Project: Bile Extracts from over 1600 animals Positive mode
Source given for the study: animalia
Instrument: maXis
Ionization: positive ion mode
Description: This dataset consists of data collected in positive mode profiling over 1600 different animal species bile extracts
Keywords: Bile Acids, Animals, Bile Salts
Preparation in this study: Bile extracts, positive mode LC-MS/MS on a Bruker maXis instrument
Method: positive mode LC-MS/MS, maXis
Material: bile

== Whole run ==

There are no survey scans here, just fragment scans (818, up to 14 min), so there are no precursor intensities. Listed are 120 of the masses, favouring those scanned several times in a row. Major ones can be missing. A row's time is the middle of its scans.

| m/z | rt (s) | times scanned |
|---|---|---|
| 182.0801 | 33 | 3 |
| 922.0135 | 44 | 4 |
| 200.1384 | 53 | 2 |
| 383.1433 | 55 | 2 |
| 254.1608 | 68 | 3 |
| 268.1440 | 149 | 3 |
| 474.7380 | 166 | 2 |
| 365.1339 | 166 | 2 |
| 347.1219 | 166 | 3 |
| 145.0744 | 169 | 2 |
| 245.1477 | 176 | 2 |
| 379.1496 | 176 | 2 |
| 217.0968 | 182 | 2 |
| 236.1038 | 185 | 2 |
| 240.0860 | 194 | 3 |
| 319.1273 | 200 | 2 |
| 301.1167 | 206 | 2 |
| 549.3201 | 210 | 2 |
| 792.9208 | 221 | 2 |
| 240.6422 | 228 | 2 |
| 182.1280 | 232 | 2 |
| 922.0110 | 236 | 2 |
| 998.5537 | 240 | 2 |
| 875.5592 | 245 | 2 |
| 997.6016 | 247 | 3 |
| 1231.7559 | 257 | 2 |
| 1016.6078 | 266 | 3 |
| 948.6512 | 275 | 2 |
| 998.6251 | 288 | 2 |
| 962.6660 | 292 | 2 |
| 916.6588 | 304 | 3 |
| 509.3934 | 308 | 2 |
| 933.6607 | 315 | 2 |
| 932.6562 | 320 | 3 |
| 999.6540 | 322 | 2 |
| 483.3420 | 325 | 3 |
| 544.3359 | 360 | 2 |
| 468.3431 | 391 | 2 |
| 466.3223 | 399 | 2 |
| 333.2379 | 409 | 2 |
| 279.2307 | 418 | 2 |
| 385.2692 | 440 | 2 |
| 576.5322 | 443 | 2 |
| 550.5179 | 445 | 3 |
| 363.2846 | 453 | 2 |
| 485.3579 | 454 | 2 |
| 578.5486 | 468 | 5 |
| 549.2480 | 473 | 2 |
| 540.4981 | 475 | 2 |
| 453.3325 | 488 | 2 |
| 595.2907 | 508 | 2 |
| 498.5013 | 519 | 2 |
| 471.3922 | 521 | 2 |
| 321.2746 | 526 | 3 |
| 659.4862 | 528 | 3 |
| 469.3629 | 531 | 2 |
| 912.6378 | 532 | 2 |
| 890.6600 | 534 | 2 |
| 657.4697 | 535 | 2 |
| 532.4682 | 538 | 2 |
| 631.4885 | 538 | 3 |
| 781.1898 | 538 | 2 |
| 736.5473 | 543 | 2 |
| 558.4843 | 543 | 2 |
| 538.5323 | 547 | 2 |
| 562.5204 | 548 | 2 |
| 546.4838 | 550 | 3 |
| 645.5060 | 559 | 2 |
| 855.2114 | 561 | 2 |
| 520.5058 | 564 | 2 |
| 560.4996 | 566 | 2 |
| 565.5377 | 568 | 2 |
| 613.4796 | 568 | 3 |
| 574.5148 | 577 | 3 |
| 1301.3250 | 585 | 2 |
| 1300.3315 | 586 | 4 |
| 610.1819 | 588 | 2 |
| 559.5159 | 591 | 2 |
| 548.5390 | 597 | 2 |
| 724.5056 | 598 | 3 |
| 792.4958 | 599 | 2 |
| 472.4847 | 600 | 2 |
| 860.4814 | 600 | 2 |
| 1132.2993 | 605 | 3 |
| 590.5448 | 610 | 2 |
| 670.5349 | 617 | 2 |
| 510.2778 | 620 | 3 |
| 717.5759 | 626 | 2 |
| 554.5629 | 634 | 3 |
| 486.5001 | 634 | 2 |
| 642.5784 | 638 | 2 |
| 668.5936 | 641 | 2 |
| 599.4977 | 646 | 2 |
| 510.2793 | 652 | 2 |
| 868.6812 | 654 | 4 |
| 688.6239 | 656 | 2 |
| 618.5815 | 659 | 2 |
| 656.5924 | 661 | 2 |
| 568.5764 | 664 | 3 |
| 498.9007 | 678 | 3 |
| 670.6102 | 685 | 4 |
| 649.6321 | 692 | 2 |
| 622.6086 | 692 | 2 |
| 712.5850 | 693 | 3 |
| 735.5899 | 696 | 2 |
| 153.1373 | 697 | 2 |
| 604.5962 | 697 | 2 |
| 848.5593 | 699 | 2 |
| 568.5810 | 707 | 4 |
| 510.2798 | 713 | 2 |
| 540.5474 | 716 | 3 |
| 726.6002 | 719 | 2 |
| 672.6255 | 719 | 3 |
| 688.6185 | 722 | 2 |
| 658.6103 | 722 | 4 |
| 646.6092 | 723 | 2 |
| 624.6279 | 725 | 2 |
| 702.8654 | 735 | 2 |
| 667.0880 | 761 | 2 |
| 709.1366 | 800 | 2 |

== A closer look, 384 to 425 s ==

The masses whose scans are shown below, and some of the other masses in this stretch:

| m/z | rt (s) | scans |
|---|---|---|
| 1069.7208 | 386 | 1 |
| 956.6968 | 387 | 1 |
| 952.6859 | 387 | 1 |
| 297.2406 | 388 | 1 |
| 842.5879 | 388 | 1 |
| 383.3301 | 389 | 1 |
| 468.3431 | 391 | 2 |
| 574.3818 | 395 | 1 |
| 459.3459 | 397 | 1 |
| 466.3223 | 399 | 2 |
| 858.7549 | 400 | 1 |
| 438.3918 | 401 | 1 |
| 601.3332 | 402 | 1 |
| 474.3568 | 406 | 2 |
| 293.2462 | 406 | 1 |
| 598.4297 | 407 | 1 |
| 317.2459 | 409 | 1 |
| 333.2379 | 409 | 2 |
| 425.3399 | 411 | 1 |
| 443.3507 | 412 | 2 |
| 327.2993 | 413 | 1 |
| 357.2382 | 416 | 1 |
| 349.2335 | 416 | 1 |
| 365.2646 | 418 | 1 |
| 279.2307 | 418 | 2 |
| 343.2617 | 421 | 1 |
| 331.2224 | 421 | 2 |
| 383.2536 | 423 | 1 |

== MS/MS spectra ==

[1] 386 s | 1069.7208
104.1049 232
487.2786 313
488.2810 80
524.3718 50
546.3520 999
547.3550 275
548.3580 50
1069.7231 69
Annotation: Composition C52H108N2NaO14P2+; not identified further. Some main peaks are unassigned, so the spectrum may be mixed.

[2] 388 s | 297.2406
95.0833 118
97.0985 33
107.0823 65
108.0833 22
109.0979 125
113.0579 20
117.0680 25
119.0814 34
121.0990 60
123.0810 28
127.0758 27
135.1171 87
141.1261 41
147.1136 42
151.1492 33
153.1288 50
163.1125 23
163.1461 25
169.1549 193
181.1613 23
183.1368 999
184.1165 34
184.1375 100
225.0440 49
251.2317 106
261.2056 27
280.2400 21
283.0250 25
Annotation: Ion C18H33O3+, likely [M+H]+ of C18H32O3; structure open. This scan alone may not settle the call.
Peak formulas, by exact mass: 121.0990: C9H13+; 135.1171: C10H15+; 141.1261: C9H17O+; 183.1368: C11H19O2+

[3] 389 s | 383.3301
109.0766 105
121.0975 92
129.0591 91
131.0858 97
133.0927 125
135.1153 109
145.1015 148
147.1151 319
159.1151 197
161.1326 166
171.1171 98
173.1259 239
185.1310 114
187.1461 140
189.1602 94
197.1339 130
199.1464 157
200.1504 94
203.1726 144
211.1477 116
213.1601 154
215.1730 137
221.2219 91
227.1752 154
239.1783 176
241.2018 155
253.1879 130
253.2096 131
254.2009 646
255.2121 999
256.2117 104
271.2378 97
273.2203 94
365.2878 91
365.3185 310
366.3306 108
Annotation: Tentative composition C27H43O+. Possibly formed in the source.

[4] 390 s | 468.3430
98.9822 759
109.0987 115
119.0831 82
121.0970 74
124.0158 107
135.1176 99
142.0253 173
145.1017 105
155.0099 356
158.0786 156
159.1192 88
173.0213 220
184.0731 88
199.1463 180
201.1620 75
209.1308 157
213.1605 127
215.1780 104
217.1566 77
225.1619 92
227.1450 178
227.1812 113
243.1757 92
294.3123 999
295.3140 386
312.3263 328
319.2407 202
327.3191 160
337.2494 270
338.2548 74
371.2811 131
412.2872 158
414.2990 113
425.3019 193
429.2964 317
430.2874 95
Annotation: Composition C23H51NO6P+; not identified further. Likely class: Glycerophospholipids. This scan alone may not settle the call.
Peak formulas, by exact mass: 98.9822: H4O4P+; 124.0158: C2H7NO3P+; 142.0253: C2H9NO4P+; 145.1017: C11H13+; 155.0099: C3H8O5P+; 199.1463: C15H19+; 201.1620: C15H21+; 215.1780: C16H23+; 217.1566: C15H21O+; 294.3123: C20H40N+; 312.3263: C20H42NO+; 337.2494: C17H38O4P+; 414.2990: C19H45NO6P+; 425.3019: C21H46O6P+

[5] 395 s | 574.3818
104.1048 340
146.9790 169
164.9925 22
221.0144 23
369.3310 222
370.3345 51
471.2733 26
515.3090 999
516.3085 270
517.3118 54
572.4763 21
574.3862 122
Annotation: Ion C28H58NNaO7P+, likely [M+Na]+ of C28H58NO7P; structure open. Likely class: Glycerophospholipids.
Peak formulas, by exact mass: 369.3310: C23H45O3+; 515.3090: C25H49NaO7P+; 574.3862: C28H58NNaO7P+ (precursor)

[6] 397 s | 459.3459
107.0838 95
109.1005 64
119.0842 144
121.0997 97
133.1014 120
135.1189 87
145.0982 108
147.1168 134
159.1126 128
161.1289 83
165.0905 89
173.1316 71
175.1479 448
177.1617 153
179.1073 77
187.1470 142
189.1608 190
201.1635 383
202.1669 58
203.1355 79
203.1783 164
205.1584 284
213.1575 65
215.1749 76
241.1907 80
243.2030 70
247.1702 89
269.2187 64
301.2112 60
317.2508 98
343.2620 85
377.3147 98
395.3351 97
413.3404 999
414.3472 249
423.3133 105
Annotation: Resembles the [M+H]+ spectrum of Hederagenin (CC1(C)CCC2(C(=O)O)CCC3(C)C(=CCC4C5(C)CCC(O)C(C)(CO)C5CCC43C)C2C1, m/z 473.3625); the precursor differs by -CH2. That gives C29H46O4 ([M+H]+). The link is tentative.
Peak formulas, by exact mass: 107.0838: C8H11+; 109.1005: C8H13+; 119.0842: C9H11+; 121.0997: C9H13+; 133.1014: C10H13+; 147.1168: C11H15+; 173.1316: C13H17+; 175.1479: C13H19+; 177.1617: C13H21+; 187.1470: C14H19+; 201.1635: C15H21+; 203.1783: C15H23+; 205.1584: C14H21O+; 247.1702: C16H23O2+; 343.2620: C23H35O2+; 413.3404: C28H45O2+

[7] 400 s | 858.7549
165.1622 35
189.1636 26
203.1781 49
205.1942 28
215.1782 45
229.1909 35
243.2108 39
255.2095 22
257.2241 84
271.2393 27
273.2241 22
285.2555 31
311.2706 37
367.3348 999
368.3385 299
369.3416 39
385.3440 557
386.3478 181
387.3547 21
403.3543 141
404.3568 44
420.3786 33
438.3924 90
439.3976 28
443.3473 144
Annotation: Tentative composition C54H100NO6+. Another ion of the same compound would help confirm this.
Peak formulas, by exact mass: 203.1781: C15H23+; 215.1782: C16H23+; 257.2241: C19H29+; 367.3348: C27H43+; 385.3440: C27H45O+; 403.3543: C27H47O2+; 438.3924: C27H52NO3+; 443.3473: C29H47O3+

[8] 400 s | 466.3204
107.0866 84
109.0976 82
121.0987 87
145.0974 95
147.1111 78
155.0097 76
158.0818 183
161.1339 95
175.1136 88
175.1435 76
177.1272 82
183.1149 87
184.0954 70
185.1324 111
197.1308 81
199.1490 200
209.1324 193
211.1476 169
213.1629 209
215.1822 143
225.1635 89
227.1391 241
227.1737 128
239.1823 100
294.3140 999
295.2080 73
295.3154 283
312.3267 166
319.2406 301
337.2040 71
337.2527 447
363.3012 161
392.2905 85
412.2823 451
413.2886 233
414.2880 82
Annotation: Low-mass fragments fit 147.1111 C6H15N2O2+.

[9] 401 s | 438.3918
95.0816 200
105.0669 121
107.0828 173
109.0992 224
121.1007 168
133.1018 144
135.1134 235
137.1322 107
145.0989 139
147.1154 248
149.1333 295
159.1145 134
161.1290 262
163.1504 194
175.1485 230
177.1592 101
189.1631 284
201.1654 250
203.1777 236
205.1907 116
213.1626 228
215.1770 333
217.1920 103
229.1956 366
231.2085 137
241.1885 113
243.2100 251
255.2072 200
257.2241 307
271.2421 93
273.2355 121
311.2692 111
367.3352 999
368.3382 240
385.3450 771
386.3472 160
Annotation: Ion C27H52NO3+, likely [M+NH4]+ of C27H48O3; structure open. Likely class: Steroids and steroid derivatives.
Candidates for C27H48O3 [M+NH4]+, with the chance of each: 5beta-cholestane-3alpha,7alpha,12alpha-triol, CC(C)CCCC(C)C1CCC2C3C(O)CC4CC(O)CCC4(C)C3CC(O)C12C 26%; 5beta-Cholestane-3alpha,7alpha,26-triol, CC(CO)CCCC(C)C1CCC2C3C(O)CC4CC(O)CCC4(C)C3CCC12C 12%; other 62%
Peak formulas, by exact mass: 109.0992: C8H13+; 121.1007: C9H13+; 133.1018: C10H13+; 137.1322: C10H17+; 145.0989: C11H13+; 147.1154: C11H15+; 159.1145: C12H15+; 175.1485: C13H19+; 189.1631: C14H21+; 203.1777: C15H23+; 213.1626: C16H21+; 215.1770: C16H23+; 217.1920: C16H25+; 229.1956: C17H25+; 231.2085: C17H27+; 367.3352: C27H43+; 385.3450: C27H45O+

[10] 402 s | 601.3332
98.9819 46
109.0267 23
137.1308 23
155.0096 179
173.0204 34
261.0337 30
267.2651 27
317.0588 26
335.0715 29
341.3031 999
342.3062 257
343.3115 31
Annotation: Likely the lipid LPI 18:0 (C27H53O12P, [M+H]+).
Peak formulas, by exact mass: 155.0096: C3H8O5P+; 341.3031: C21H41O3+

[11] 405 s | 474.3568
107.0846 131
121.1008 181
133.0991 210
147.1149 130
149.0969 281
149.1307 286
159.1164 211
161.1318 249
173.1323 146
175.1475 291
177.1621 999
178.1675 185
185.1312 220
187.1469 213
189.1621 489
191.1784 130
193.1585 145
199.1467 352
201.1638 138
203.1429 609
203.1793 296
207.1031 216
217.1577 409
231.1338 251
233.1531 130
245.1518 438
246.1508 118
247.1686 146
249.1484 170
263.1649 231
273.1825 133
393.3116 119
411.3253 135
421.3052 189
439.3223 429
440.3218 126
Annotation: Composition C29H48NO4+; not identified further.
Peak formulas, by exact mass: 107.0846: C8H11+; 121.1008: C9H13+; 133.0991: C10H13+; 147.1149: C11H15+; 149.1307: C11H17+; 159.1164: C12H15+; 161.1318: C12H17+; 173.1323: C13H17+; 175.1475: C13H19+; 177.1621: C13H21+; 185.1312: C14H17+; 187.1469: C14H19+; 189.1621: C14H21+; 191.1784: C14H23+; 193.1585: C13H21O+; 199.1467: C15H19+; 201.1638: C15H21+; 203.1429: C14H19O+; 203.1793: C15H23+; 217.1577: C15H21O+; 233.1531: C15H21O2+; 245.1518: C16H21O2+; 247.1686: C16H23O2+; 249.1484: C15H21O3+; 263.1649: C16H23O3+; 273.1825: C18H25O2+; 393.3116: C28H41O+; 411.3253: C28H43O2+; 421.3052: C29H41O2+; 439.3223: C29H43O3+

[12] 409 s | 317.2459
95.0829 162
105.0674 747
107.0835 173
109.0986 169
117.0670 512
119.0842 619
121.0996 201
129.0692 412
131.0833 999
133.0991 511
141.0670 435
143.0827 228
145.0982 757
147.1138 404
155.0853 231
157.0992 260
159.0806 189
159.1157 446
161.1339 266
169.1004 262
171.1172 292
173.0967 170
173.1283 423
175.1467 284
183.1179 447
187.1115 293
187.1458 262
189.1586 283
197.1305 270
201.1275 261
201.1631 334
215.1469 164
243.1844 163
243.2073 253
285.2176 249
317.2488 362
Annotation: Losses from the precursor: CH4O to 285.2176. Low-mass fragments fit 129.0692 C10H9+.

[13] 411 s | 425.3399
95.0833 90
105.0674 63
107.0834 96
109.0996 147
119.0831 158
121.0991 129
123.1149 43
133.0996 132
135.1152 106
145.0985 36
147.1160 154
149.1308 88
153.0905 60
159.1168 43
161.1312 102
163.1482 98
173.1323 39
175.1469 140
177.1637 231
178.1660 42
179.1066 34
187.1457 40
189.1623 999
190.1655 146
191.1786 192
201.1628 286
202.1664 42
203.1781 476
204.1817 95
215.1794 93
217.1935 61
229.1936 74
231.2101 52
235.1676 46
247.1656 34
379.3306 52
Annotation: Composition C29H45O2+; not identified further. Likely class: Prenol lipids.
Peak formulas, by exact mass: 109.0996: C8H13+; 121.0991: C9H13+; 123.1149: C9H15+; 133.0996: C10H13+; 135.1152: C10H15+; 147.1160: C11H15+; 149.1308: C11H17+; 153.0905: C9H13O2+; 159.1168: C12H15+; 161.1312: C12H17+; 163.1482: C12H19+; 175.1469: C13H19+; 177.1637: C13H21+; 187.1457: C14H19+; 189.1623: C14H21+; 191.1786: C14H23+; 201.1628: C15H21+; 203.1781: C15H23+; 215.1794: C16H23+; 217.1935: C16H25+; 229.1936: C17H25+; 231.2101: C17H27+; 235.1676: C15H23O2+; 379.3306: C28H43+

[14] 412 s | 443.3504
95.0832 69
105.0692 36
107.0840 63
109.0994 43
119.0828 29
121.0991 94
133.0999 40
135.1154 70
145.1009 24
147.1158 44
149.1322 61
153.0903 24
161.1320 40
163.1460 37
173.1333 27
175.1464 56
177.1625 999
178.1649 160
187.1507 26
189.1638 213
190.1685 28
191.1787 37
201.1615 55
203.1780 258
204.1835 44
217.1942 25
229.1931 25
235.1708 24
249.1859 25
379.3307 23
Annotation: Ion C29H47O3+, likely [M+H]+ of C29H46O3; structure open. Likely class: Prenol lipids.
Peak formulas, by exact mass: 107.0840: C8H11+; 109.0994: C8H13+; 121.0991: C9H13+; 133.0999: C10H13+; 135.1154: C10H15+; 147.1158: C11H15+; 149.1322: C11H17+; 175.1464: C13H19+; 177.1625: C13H21+; 189.1638: C14H21+; 201.1615: C15H21+; 203.1780: C15H23+

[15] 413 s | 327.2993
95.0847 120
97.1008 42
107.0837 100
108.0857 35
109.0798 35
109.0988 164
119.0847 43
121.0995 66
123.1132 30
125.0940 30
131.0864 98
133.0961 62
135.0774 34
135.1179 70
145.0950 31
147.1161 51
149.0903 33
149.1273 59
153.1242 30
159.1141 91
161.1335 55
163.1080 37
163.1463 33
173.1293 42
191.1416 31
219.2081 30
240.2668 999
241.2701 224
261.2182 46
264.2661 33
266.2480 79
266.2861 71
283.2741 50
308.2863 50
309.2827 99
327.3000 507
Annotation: Tentative composition C19H39N2O2+.
Candidates for C19H38N2O2 [M+H]+, with the chance of each: CCCCNC(=O)C(CC(O)C(N)CC1CCCCC1)C(C)C 32%; [15-(methylamino)pentadecylamino] prop-2-enoate, C=CC(=O)ONCCCCCCCCCCCCCCCNC 3%; other 65%
Peak formulas, by exact mass: 95.0847: C7H11+; 97.1008: C7H13+; 107.0837: C8H11+; 119.0847: C9H11+; 121.0995: C9H13+; 133.0961: C5H13N2O2+; 147.1161: C11H15+; 149.1273: C6H17N2O2+; 240.2668: C16H34N+; 266.2480: C17H32NO+; 283.2741: C17H35N2O+; 327.3000: C19H39N2O2+ (precursor)

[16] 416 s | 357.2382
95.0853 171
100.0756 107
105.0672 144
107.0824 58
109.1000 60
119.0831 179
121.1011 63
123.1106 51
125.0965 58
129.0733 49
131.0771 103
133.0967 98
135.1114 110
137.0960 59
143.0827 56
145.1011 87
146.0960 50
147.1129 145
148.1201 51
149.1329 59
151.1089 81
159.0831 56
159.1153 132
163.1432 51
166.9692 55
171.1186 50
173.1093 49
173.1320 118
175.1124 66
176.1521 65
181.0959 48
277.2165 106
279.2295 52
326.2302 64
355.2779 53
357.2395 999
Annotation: Tentative composition C23H33O3+. Another ion of the same compound would help confirm this.

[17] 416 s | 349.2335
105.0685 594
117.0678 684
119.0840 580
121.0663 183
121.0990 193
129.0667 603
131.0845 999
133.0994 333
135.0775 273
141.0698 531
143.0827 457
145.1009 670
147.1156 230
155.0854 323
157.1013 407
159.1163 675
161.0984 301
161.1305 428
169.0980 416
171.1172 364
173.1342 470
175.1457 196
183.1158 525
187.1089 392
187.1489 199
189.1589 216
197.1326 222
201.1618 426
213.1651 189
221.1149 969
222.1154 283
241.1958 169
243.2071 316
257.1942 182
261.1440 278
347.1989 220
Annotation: Low-mass fragments fit 159.1163 C12H15+, 157.1013 C12H13+, 145.1009 C11H13+, 141.0698 C11H9+. Ranked ion formulas (unconfirmed): C19H34NaO4+, score 0.11.

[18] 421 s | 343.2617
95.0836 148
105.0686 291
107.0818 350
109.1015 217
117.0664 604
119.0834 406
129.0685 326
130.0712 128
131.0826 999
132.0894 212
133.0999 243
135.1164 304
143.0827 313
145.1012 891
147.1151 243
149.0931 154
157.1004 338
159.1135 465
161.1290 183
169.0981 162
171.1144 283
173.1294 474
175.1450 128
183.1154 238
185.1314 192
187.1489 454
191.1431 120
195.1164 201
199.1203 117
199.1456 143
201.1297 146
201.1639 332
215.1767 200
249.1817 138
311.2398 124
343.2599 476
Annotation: Composition C23H35O2+; not identified further.

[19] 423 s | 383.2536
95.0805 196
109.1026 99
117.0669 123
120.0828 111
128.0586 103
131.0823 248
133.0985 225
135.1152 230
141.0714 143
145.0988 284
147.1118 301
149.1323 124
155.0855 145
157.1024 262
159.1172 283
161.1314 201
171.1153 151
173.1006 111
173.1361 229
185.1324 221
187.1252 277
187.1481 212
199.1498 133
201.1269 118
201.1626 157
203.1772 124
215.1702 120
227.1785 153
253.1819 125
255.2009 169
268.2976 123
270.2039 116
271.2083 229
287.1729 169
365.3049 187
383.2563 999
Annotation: Tentative composition C25H35O3+. This scan alone may not settle the call.

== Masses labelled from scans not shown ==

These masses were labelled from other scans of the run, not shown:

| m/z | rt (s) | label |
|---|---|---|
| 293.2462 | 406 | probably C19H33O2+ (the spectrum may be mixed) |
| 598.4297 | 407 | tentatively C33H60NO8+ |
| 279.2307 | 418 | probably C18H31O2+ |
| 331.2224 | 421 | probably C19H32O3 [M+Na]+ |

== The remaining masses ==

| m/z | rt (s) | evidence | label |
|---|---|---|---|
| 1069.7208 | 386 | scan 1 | probably C52H108N2NaO14P2+ (the spectrum may be mixed) |
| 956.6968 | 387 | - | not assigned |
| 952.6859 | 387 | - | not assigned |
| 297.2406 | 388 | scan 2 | probably C18H32O3 [M+H]+ |
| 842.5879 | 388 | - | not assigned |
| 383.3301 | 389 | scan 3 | tentatively C27H43O+ |
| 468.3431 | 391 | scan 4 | probably C23H51NO6P+ |
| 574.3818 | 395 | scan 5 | probably C28H58NO7P [M+Na]+ |
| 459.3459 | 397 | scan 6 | probably C29H46O4 [M+H]+ |
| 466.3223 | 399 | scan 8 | not assigned |
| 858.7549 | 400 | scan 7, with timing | probably [2M+NH4]+ of the molecule that gives 438.3918 (C27H48O3) |
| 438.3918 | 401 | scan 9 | probably C27H48O3 [M+NH4]+ |
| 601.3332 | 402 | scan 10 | likely LPI 18:0, C27H53O12P [M+H]+ |
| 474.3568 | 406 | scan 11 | C29H48NO4+ |
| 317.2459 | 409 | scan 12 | not assigned |
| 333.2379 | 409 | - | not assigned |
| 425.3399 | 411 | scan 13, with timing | probably [M+H-H2O]+ of the molecule that gives 443.3507 (C29H46O3) |
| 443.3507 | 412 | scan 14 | probably C29H46O3 [M+H]+ |
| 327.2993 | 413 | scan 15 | tentatively C19H39N2O2+ |
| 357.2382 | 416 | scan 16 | tentatively C23H33O3+ |
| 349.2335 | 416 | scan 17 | not assigned |
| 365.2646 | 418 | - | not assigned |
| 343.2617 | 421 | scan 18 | probably C23H35O2+ |
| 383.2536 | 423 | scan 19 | tentatively C25H35O3+ |

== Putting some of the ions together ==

- At 401 s, 2 masses probably come from one molecule, C27H48O3: 438.3918 [M+NH4]+ and 858.7549 [2M+NH4]+.
- At 412 s, 2 masses probably come from one molecule, C29H46O3: 443.3507 [M+H]+ and 425.3399 [M+H-H2O]+.